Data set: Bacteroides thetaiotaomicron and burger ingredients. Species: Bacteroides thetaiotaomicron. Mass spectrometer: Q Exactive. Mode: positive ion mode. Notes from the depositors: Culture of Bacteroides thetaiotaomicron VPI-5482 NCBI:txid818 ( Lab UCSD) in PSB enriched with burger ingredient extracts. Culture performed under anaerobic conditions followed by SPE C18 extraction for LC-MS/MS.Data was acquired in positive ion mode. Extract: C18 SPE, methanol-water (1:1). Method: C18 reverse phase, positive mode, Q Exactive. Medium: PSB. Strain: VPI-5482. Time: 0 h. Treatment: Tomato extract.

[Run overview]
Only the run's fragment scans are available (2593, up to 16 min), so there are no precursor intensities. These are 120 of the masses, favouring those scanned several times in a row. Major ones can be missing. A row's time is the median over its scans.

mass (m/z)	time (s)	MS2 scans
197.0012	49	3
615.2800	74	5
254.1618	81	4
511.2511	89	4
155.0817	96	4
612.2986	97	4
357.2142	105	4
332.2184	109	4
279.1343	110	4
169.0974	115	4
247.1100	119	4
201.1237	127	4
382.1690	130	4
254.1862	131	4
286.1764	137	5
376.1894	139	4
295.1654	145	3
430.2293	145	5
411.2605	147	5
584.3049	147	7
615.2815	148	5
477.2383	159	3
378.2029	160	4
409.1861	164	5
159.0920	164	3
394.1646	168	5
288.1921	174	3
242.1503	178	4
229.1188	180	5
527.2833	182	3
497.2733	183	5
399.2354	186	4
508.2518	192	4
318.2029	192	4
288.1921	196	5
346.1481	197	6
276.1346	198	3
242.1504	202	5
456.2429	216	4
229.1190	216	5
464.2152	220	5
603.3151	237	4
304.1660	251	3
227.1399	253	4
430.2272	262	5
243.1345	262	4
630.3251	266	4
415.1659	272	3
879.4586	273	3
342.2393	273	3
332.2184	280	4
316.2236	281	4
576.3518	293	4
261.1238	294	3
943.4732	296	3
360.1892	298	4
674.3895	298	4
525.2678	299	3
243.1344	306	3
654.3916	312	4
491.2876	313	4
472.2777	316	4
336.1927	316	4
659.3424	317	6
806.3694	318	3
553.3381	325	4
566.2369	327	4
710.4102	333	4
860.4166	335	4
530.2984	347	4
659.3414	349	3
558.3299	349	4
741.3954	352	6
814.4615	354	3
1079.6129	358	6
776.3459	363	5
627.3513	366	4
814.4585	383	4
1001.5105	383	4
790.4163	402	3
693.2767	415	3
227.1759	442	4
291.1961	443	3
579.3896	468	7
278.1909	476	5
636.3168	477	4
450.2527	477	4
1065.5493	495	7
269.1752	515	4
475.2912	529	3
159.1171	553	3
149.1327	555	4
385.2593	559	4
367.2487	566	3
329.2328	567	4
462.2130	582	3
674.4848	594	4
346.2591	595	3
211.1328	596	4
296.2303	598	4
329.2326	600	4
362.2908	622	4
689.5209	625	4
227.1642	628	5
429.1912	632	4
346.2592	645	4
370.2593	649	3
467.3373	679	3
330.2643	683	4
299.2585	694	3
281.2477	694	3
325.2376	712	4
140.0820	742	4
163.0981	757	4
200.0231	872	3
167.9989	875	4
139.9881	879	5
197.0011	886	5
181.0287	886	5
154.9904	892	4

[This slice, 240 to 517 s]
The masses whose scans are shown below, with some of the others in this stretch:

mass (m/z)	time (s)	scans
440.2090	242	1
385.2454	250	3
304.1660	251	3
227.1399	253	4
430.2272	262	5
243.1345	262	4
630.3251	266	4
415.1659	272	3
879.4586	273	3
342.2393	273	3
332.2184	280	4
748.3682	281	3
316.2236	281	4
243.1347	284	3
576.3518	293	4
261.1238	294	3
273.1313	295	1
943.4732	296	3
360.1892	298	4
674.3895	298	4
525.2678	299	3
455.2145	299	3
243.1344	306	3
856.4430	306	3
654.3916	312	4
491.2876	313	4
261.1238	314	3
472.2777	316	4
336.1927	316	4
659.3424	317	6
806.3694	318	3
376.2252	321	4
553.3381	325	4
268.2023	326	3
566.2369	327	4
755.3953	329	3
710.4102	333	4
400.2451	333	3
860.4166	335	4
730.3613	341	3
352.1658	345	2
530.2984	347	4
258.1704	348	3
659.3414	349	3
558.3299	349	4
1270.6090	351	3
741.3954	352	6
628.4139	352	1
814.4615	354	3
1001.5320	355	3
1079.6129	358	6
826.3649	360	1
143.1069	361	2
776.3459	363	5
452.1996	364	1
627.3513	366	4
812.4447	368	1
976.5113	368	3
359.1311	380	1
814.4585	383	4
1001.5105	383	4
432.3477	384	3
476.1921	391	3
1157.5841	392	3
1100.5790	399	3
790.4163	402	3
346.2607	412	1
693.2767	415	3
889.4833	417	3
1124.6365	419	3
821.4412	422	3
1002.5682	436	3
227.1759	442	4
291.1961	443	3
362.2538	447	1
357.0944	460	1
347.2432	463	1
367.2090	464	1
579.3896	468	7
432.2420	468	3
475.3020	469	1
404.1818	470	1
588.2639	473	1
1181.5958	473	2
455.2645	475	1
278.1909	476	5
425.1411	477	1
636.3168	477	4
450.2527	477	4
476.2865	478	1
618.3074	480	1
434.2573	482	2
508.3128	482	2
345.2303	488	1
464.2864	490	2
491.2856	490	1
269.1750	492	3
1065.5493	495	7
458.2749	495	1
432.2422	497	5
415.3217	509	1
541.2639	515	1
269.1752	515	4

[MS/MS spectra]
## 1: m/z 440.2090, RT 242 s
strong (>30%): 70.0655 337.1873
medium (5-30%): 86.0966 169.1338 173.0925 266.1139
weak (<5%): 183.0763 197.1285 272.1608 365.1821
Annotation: Low-mass fragments fit 173.0925 C7H13N2O3+, 169.1338 C9H17N2O+, 86.0966 C5H12N+, 70.0655 C4H8N+. No formula scored well. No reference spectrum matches.

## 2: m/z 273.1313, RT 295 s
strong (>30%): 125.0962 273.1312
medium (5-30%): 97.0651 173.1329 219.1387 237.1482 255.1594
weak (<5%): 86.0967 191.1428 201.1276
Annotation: Low-mass fragments fit 173.1329 C13H17+, 97.0651 C6H9O+, 86.0967 C5H12N+. No formula scored well. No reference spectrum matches.

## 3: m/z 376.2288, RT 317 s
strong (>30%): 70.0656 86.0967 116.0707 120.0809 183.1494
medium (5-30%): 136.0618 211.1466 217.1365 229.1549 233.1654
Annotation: Low-mass fragments fit 136.0618 C5H6N5+, 120.0809 C8H10N+, 116.0707 C5H10NO2+, 86.0967 C5H12N+, 70.0656 C4H8N+. No formula scored well. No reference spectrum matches.

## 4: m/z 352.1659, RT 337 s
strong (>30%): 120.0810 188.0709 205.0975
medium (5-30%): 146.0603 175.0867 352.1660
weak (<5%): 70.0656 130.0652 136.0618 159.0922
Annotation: C20H21N3O3, seen as [M+H]+. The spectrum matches H-phe-trp-oh, NC(Cc1ccccc1)C(=O)NC(Cc1c[nH]c2ccccc12)C(=O)O (MSI level 2).
Peak assignments: 120.0810 C8H10N+ phenylalanine immonium | 130.0652 C9H8N+ indolylmethyl (quinolinium) | 146.0603 C9H8NO+ | 159.0922 C10H11N2+ tryptophan immonium | 175.0867 C10H11N2O+ | 188.0709 C11H10NO2+ (*C(Cc1c[nH]c2ccccc12)C(=O)O) | 205.0975 C11H13N2O2+ (*NC(Cc1c[nH]c2ccccc12)C(=O)O) | 352.1660 C20H22N3O3+ (precursor)

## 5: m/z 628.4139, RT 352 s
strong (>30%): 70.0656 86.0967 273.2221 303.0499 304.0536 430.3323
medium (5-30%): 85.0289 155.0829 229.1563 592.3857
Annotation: Low-mass fragments fit 86.0967 C5H12N+, 85.0289 C4H5O2+, 70.0656 C4H8N+. No formula scored well. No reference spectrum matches.

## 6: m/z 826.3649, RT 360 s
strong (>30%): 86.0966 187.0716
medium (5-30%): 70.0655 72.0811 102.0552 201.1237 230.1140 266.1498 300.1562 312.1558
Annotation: Low-mass fragments fit 102.0552 C4H8NO2+, 86.0966 C5H12N+, 72.0811 C4H10N+, 70.0655 C4H8N+. No formula scored well. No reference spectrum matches.

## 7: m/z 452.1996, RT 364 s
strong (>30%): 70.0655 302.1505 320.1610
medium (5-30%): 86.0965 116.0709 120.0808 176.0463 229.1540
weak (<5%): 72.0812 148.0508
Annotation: Low-mass fragments fit 120.0808 C8H10N+, 116.0709 C5H10NO2+, 86.0965 C5H12N+, 70.0655 C4H8N+. No formula scored well. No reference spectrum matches.

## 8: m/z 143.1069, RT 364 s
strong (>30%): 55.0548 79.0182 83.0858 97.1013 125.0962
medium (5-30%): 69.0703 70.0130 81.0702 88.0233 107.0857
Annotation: Likely formula C8H14O2 ([M+H]+, ion C8H15O2+).
Peak assignments: 55.0548 C4H7+ (C4H8O2 lost) | 69.0703 C5H9+ (C3H6O2 lost) | 81.0702 C6H9+ (C2H6O2 lost) | 83.0858 C6H11+ (C2H4O2 lost) | 97.1013 C7H13+ (CH2O2 lost) | 107.0857 C8H11+ (2 H2O lost) | 125.0962 C8H13O+ (H2O lost)

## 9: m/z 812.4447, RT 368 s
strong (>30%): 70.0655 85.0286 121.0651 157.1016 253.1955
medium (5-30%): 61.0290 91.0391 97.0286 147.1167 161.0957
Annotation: Best ion formula, uncertain: C41H66NO15+.
Peak assignments: 61.0290 C2H5O2+ | 70.0655 C4H8N+ | 85.0286 C4H5O2+ | 91.0391 C3H7O3+ | 97.0286 C5H5O2+ | 121.0651 C8H9O+ | 147.1167 C11H15+ | 157.1016 C12H13+ | 161.0957 C11H13O+ | 253.1955 C19H25+

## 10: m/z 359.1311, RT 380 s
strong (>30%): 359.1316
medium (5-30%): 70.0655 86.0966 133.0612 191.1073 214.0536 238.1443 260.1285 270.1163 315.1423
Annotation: Losses from the precursor: CO2 to 315.1423. Low-mass fragments fit 86.0966 C5H12N+, 70.0655 C4H8N+. No formula scored well. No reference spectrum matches.

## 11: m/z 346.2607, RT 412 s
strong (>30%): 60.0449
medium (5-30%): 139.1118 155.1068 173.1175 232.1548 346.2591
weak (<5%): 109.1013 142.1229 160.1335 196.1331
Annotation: Low-mass fragments fit 173.1175 C9H17O3+, 155.1068 C9H15O2+, 139.1118 C9H15O+, 60.0449 C2H6NO+. No formula scored well. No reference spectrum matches.

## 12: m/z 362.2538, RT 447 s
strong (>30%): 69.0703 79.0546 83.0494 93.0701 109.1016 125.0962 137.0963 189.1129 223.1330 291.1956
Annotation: Likely formula C18H32O6 ([M+NH4]+, ion C18H36NO6+).
Structure candidates for C18H32O6 [M+NH4]+, most likely first: 5% delta14-9-PhytoF, CCC(O)C=CC(O)C1CC(O)C(CCCCCCCC(=O)O)O1 | 4% delta10-13-PhytoF, CCC1OC(C(O)C=CC(O)CCCCCCCC(=O)O)CC1O | 4% delta14-10-PhytoF, CCC(O)C=CC1OC(C(O)CCCCCCCC(=O)O)CC1O | 3% FA 18:2+4O, CCC(O)C1CC(O)C(C=CC(O)CCCCCCCC(=O)O)O1 | 84% other
Peak assignments: 69.0703 C5H9+ | 79.0546 C6H7+ | 83.0494 C5H7O+ | 93.0701 C7H9+ | 109.1016 C8H13+ | 125.0962 C8H13O+ | 137.0963 C9H13O+ | 189.1129 C9H17O4+ | 291.1956 C18H27O3+

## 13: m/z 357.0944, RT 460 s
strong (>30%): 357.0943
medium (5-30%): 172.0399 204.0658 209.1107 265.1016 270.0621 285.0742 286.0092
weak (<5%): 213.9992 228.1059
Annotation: No formula scored well. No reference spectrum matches.

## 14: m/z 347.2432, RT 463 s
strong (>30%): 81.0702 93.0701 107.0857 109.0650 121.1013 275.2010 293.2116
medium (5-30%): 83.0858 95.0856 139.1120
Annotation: A weak lead: FA 18:1;O4, C18H34O6, [M+H]+.
Peak assignments: 81.0702 C6H9+ | 83.0858 C6H11+ | 93.0701 C7H9+ | 95.0856 C7H11+ | 107.0857 C8H11+ | 109.0650 C7H9O+ | 121.1013 C9H13+ | 139.1120 C9H15O+ | 275.2010 C18H27O2+ | 293.2116 C18H29O3+ (3 H2O lost)

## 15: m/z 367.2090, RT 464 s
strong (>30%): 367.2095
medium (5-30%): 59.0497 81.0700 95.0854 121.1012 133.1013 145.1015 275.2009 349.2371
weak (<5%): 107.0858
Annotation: Low-mass fragments fit 145.1015 C11H13+, 133.1013 C10H13+, 121.1012 C9H13+, 107.0858 C8H11+, 95.0854 C7H11+, 81.0700 C6H9+, 59.0497 C3H7O+. No formula scored well. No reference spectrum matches.

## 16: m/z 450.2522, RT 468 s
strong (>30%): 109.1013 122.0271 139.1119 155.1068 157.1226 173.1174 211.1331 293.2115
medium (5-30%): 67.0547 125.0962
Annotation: Likely formula C21H39NO7S ([M+H]+, ion C21H40NO7S+).
Peak assignments: 67.0547 C5H7+ | 109.1013 C8H13+ | 122.0271 C3H8NO2S+ | 125.0962 C8H13O+ | 139.1119 C9H15O+ | 155.1068 C9H15O2+ | 157.1226 C9H17O2+ | 173.1174 C9H17O3+ | 211.1331 C12H19O3+ | 293.2115 C18H29O3+

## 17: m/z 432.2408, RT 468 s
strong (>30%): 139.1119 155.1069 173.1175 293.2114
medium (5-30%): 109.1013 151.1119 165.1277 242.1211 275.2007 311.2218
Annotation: Best ion formula, uncertain: C21H38NO6S+. A better scan would help confirm this.
Peak assignments: 109.1013 C8H13+ | 139.1119 C9H15O+ | 151.1119 C10H15O+ | 155.1069 C9H15O2+ | 165.1277 C11H17O+ | 173.1175 C9H17O3+ | 242.1211 C12H20NO2S+ | 275.2007 C18H27O2+ | 293.2114 C18H29O3+ | 311.2218 C18H31O4+

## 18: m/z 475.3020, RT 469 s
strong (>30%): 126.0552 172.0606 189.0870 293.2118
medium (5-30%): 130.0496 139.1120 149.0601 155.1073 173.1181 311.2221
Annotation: Low-mass fragments fit 173.1181 C9H17O3+, 155.1073 C9H15O2+, 139.1120 C9H15O+, 130.0496 C5H8NO3+, 126.0552 C6H8NO2+. No formula scored well. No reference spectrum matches.

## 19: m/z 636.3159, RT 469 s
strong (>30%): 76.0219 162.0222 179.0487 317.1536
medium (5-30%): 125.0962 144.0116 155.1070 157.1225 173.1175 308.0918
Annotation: Likely formula C28H49N3O11S ([M+H]+, ion C28H50N3O11S+).
Peak assignments: 76.0219 C2H6NS+ | 125.0962 C8H13O+ | 144.0116 C5H6NO2S+ | 155.1070 C9H15O2+ | 157.1225 C9H17O2+ | 162.0222 C5H8NO3S+ | 173.1175 C9H17O3+

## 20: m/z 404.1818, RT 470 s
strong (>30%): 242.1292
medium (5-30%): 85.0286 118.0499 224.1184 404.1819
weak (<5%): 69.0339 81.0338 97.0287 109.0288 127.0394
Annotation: Likely formula C20H25N3O6 ([M+H]+, ion C20H26N3O6+).
Peak assignments: 85.0286 C4H5O2+ | 97.0287 C5H5O2+ | 118.0499 C4H8NO3+ | 224.1184 C14H14N3+ | 242.1292 C14H16N3O+ | 404.1819 C20H26N3O6+ (precursor)

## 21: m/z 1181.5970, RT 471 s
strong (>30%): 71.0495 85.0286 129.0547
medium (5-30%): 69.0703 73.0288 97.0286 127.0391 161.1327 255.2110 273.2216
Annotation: Tentatively CC1CCC2(OC1)OC1CC3C4CCC5CC(OC6OC(CO)C(OC7OC(CO)C(O)C(OC8OCC(O)C(O)C8O)C7OC7OC(CO)C(O)C(O)C7O)C(O)C6OC6OC(C)C(O)C(O)C6O)CCC5(C)C4CCC3(C)C1C2C or a related isomer (C56H92O26, [M+H]+). Class: Steroids and steroid derivatives.
Peak assignments: 69.0703 C5H9+ | 71.0495 C4H7O+ | 73.0288 C3H5O2+ | 85.0286 C4H5O2+ | 97.0286 C5H5O2+ | 127.0391 C6H7O3+ | 129.0547 C6H9O3+ | 161.1327 C12H17+ | 255.2110 C19H27+ | 273.2216 C19H29O+

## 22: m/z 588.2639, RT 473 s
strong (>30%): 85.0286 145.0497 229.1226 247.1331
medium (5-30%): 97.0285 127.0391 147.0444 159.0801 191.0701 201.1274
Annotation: Likely formula C27H38O13 ([M+NH4]+, ion C27H42NO13+).
Peak assignments: 85.0286 C4H5O2+ | 97.0285 C5H5O2+ | 127.0391 C6H7O3+ | 145.0497 C6H9O4+ | 147.0444 C9H7O2+ | 159.0801 C11H11O+ | 191.0701 C11H11O3+ | 201.1274 C14H17O+ | 229.1226 C15H17O2+ | 247.1331 C15H19O3+

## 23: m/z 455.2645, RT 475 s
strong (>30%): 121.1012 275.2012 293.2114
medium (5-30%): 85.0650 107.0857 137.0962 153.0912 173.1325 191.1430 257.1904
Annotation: Losses from the precursor: C6H10O5 to 293.2114, C6H12O6 to 275.2012. Low-mass fragments fit 173.1325 C13H17+, 137.0962 C9H13O+, 121.1012 C9H13+, 107.0857 C8H11+, 85.0650 C5H9O+. No formula scored well. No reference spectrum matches.

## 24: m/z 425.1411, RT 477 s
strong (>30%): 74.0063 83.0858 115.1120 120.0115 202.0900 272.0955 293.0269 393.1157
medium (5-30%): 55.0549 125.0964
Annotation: Likely formula C16H28N2O7S2 ([M+H]+, ion C16H29N2O7S2+).
Peak assignments: 55.0549 C4H7+ | 74.0063 C2H4NS+ | 83.0858 C6H11+ | 115.1120 C7H15O+ | 120.0115 C3H6NO2S+ | 125.0964 C8H13O+ | 202.0900 C9H16NO2S+ | 272.0955 C12H18NO4S+ | 293.0269 C9H13N2O5S2+ | 393.1157 C15H25N2O6S2+ (CH4O lost)

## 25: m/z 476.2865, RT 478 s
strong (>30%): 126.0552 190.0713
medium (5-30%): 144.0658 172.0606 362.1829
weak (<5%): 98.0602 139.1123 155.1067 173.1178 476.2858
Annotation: Low-mass fragments fit 144.0658 C6H10NO3+, 126.0552 C6H8NO2+. No formula scored well. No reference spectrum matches.

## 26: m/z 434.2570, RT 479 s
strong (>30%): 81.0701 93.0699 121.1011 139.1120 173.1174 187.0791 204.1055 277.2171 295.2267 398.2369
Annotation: Likely formula C21H39NO6S ([M+H]+, ion C21H40NO6S+).
Peak assignments: 81.0701 C6H9+ | 93.0699 C7H9+ | 121.1011 C9H13+ | 139.1120 C9H15O+ | 173.1174 C9H17O3+ | 187.0791 C9H15O2S+ | 204.1055 C9H18NO2S+ | 277.2171 C18H29O2+ | 295.2267 C18H31O3+ | 398.2369 C21H36NO4S+ (2 H2O lost)

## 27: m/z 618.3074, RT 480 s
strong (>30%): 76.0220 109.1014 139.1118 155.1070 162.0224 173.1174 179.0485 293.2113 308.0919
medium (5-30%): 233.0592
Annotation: Comes out with scan 19, and together they fit one molecule, C28H49N3O11S, as [M+H]+ there and [M+H-H2O]+ here. The ion is then C28H48N3O10S+.
Peak assignments: 76.0220 C2H6NS+ | 109.1014 C8H13+ | 139.1118 C9H15O+ | 155.1070 C9H15O2+ | 162.0224 C5H8NO3S+ | 173.1174 C9H17O3+ | 293.2113 C18H29O3+

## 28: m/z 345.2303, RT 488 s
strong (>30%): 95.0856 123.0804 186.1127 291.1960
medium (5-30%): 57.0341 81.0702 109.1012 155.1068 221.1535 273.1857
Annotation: Low-mass fragments fit 155.1068 C9H15O2+, 123.0804 C8H11O+, 109.1012 C8H13+, 95.0856 C7H11+, 81.0702 C6H9+, 57.0341 C3H5O+. No formula scored well. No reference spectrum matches.

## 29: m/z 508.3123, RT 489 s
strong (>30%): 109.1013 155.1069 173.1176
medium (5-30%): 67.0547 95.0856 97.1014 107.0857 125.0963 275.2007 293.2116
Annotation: Best ion formula, uncertain: C24H46NO10+.
Peak assignments: 67.0547 C5H7+ | 95.0856 C7H11+ | 97.1014 C7H13+ | 107.0857 C8H11+ | 109.1013 C8H13+ | 125.0963 C8H13O+ | 155.1069 C9H15O2+ | 173.1176 C9H17O3+ | 275.2007 C18H27O2+

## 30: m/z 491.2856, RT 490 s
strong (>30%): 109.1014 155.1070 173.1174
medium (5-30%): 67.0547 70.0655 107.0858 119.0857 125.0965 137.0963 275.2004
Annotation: Low-mass fragments fit 173.1174 C9H17O3+, 155.1070 C9H15O2+, 137.0963 C9H13O+, 125.0965 C8H13O+, 119.0857 C9H11+, 109.1014 C8H13+, 107.0858 C8H11+, 70.0655 C4H8N+, 67.0547 C5H7+. No formula scored well. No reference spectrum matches.

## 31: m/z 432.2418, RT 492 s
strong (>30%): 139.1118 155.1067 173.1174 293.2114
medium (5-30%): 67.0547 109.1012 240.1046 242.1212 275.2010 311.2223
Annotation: Best ion formula, uncertain: C21H38NO6S+. Another ion of the same compound would help confirm this.
Peak assignments: 67.0547 C5H7+ | 109.1012 C8H13+ | 139.1118 C9H15O+ | 155.1067 C9H15O2+ | 173.1174 C9H17O3+ | 240.1046 C12H18NO2S+ | 242.1212 C12H20NO2S+ | 275.2010 C18H27O2+ | 293.2114 C18H29O3+ | 311.2223 C18H31O4+

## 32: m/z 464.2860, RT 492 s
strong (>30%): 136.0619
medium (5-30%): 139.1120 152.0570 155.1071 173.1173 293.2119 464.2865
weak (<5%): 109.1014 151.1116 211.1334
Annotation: Likely formula C23H37N5O5 ([M+H]+, ion C23H38N5O5+).
Peak assignments: 136.0619 C5H6N5+ | 139.1120 C9H15O+ | 152.0570 C5H6N5O+ | 155.1071 C9H15O2+ | 173.1173 C9H17O3+ | 293.2119 C18H29O3+ | 464.2865 C23H38N5O5+ (precursor)

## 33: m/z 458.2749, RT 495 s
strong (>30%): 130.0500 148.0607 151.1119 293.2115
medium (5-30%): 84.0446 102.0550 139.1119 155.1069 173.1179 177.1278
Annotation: Likely formula C23H39NO8 ([M+H]+, ion C23H40NO8+).
Peak assignments: 84.0446 C4H6NO+ | 102.0550 C4H8NO2+ | 130.0500 C5H8NO3+ | 139.1119 C9H15O+ | 148.0607 C5H10NO4+ | 151.1119 C10H15O+ | 155.1069 C9H15O2+ | 173.1179 C9H17O3+ | 177.1278 C12H17O+ | 293.2115 C18H29O3+

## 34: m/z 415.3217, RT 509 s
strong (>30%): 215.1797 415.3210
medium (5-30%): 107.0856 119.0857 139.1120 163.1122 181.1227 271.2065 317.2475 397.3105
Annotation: Level 4: C27H43O3+.
Peak assignments: 107.0856 C8H11+ | 119.0857 C9H11+ | 139.1120 C9H15O+ | 163.1122 C11H15O+ | 181.1227 C11H17O2+ | 215.1797 C16H23+ | 271.2065 C19H27O+ | 317.2475 C21H33O2+ (C6H10O lost) | 397.3105 C27H41O2+ (H2O lost) | 415.3210 C27H43O3+ (precursor)

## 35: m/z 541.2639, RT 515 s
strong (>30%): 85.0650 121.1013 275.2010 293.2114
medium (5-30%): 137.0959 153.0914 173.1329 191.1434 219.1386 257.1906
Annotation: Ion formula C27H41O11+; adduct and structure open.
Peak assignments: 85.0650 C5H9O+ | 121.1013 C9H13+ | 137.0959 C9H13O+ | 153.0914 C9H13O2+ | 173.1329 C13H17+ | 191.1434 C13H19O+ | 219.1386 C14H19O2+ | 257.1906 C18H25O+ | 275.2010 C18H27O2+ | 293.2114 C18H29O3+

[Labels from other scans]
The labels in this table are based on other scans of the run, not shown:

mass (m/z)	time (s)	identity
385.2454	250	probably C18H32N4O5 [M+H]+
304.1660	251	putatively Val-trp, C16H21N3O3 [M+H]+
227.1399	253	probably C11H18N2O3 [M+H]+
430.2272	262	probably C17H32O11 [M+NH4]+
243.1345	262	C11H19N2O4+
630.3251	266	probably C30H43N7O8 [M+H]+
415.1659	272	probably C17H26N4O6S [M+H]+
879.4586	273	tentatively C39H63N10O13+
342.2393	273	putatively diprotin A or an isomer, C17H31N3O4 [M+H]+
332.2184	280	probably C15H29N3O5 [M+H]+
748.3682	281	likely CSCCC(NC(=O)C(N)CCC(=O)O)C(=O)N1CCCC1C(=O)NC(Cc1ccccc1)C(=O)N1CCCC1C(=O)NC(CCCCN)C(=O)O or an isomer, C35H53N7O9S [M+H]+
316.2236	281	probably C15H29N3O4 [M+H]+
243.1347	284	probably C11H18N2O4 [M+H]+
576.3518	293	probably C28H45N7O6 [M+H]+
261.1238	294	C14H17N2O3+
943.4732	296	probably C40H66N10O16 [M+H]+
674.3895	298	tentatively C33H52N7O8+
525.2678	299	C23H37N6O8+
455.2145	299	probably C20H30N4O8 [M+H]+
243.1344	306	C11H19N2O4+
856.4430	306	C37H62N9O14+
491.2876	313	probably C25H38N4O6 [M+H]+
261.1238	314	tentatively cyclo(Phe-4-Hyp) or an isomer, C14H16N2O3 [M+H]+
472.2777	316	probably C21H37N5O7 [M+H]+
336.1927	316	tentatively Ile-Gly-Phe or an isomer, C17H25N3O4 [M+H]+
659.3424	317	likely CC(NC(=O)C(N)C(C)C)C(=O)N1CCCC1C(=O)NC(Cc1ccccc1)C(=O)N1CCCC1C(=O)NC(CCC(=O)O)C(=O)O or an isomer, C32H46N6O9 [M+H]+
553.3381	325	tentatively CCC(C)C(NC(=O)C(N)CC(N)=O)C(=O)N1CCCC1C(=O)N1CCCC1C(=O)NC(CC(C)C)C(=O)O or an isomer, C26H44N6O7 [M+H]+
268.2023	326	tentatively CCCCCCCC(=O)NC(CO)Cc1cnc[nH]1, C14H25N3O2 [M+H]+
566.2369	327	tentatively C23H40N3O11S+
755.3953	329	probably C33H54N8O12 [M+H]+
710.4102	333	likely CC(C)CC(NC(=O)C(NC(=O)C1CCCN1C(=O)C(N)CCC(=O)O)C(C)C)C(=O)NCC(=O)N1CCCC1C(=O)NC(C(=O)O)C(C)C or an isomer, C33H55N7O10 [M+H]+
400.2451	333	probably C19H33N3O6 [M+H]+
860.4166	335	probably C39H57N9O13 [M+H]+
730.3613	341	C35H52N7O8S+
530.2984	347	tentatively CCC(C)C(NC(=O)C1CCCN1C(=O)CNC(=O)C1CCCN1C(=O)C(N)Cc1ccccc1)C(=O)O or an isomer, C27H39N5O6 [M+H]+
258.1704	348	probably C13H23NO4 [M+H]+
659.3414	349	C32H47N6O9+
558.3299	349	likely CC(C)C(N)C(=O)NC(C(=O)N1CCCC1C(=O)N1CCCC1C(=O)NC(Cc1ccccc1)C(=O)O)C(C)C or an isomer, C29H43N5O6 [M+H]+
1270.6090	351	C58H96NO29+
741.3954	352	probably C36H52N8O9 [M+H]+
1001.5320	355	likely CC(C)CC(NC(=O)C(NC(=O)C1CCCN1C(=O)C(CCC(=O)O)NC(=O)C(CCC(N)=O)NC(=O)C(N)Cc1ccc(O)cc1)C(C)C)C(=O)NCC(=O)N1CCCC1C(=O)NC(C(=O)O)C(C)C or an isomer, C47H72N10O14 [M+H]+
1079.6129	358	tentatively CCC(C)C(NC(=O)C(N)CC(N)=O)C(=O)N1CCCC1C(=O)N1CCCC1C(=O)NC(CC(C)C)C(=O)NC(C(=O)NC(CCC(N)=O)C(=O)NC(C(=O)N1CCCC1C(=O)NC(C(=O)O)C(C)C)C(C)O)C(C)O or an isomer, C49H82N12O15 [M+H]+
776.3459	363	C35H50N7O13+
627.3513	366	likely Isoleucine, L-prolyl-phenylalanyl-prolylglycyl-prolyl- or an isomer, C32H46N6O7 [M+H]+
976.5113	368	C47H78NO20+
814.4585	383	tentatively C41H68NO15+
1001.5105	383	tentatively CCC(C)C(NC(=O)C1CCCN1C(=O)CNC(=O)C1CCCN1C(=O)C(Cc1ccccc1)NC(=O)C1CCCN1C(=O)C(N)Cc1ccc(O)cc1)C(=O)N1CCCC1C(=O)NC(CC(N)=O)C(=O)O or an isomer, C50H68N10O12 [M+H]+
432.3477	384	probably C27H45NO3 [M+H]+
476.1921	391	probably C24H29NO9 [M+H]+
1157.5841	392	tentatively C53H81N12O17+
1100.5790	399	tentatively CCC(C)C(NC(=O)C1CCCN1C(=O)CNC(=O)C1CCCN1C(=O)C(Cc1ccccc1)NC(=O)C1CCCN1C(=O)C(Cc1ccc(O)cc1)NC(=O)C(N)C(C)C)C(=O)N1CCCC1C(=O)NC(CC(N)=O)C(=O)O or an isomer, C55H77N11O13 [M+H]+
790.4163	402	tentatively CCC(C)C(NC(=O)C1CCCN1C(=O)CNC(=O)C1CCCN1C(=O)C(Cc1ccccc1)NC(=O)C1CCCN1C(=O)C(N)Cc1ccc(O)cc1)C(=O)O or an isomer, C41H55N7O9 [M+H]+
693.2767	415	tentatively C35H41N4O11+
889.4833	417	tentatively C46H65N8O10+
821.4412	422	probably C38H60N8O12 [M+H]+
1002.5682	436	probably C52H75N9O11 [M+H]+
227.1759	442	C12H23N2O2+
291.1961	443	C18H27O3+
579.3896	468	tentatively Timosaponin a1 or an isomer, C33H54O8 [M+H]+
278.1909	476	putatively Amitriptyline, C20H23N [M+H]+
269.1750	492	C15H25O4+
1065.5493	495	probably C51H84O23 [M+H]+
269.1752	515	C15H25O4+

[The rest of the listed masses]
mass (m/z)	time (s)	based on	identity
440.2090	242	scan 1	not assigned
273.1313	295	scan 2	not assigned
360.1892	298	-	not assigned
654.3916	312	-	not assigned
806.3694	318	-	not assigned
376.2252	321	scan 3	not assigned
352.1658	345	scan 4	putatively H-phe-trp-oh, C20H21N3O3 [M+H]+
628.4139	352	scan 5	not assigned
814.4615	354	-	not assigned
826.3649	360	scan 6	not assigned
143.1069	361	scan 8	probably C8H14O2 [M+H]+
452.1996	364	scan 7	not assigned
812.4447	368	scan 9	tentatively C41H66NO15+
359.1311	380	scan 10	not assigned
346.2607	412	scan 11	not assigned
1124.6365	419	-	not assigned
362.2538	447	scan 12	probably C18H32O6 [M+NH4]+
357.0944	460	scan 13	not assigned
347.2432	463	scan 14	tentatively FA 18:1;O4, C18H34O6 [M+H]+
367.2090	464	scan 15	not assigned
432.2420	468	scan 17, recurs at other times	tentatively C21H38NO6S+ (perhaps background, or a peak's tail)
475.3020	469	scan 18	not assigned
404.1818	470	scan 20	probably C20H25N3O6 [M+H]+
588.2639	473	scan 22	probably C27H38O13 [M+NH4]+
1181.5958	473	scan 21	tentatively CC1CCC2(OC1)OC1CC3C4CCC5CC(OC6OC(CO)C(OC7OC(CO)C(O)C(OC8OCC(O)C(O)C8O)C7OC7OC(CO)C(O)C(O)C7O)C(O)C6OC6OC(C)C(O)C(O)C6O)CCC5(C)C4CCC3(C)C1C2C or an isomer, C56H92O26 [M+H]+
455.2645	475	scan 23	not assigned
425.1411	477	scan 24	probably C16H28N2O7S2 [M+H]+
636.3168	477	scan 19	probably C28H49N3O11S [M+H]+
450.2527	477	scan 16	probably C21H39NO7S [M+H]+
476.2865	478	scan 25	not assigned
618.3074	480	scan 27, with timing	probably [M+H-H2O]+ of the molecule that gives 636.3168 (C28H49N3O11S)
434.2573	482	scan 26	probably C21H39NO6S [M+H]+
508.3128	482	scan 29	tentatively C24H46NO10+
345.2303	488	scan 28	not assigned
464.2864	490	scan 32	probably C23H37N5O5 [M+H]+
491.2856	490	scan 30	not assigned
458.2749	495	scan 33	probably C23H39NO8 [M+H]+
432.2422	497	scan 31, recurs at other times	tentatively C21H38NO6S+ (perhaps background, or a peak's tail)
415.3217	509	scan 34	C27H43O3+
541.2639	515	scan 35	C27H41O11+

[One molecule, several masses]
- At 477 s, 2 masses probably come from one molecule, C28H49N3O11S: 636.3168 [M+H]+ and 618.3074 [M+H-H2O]+.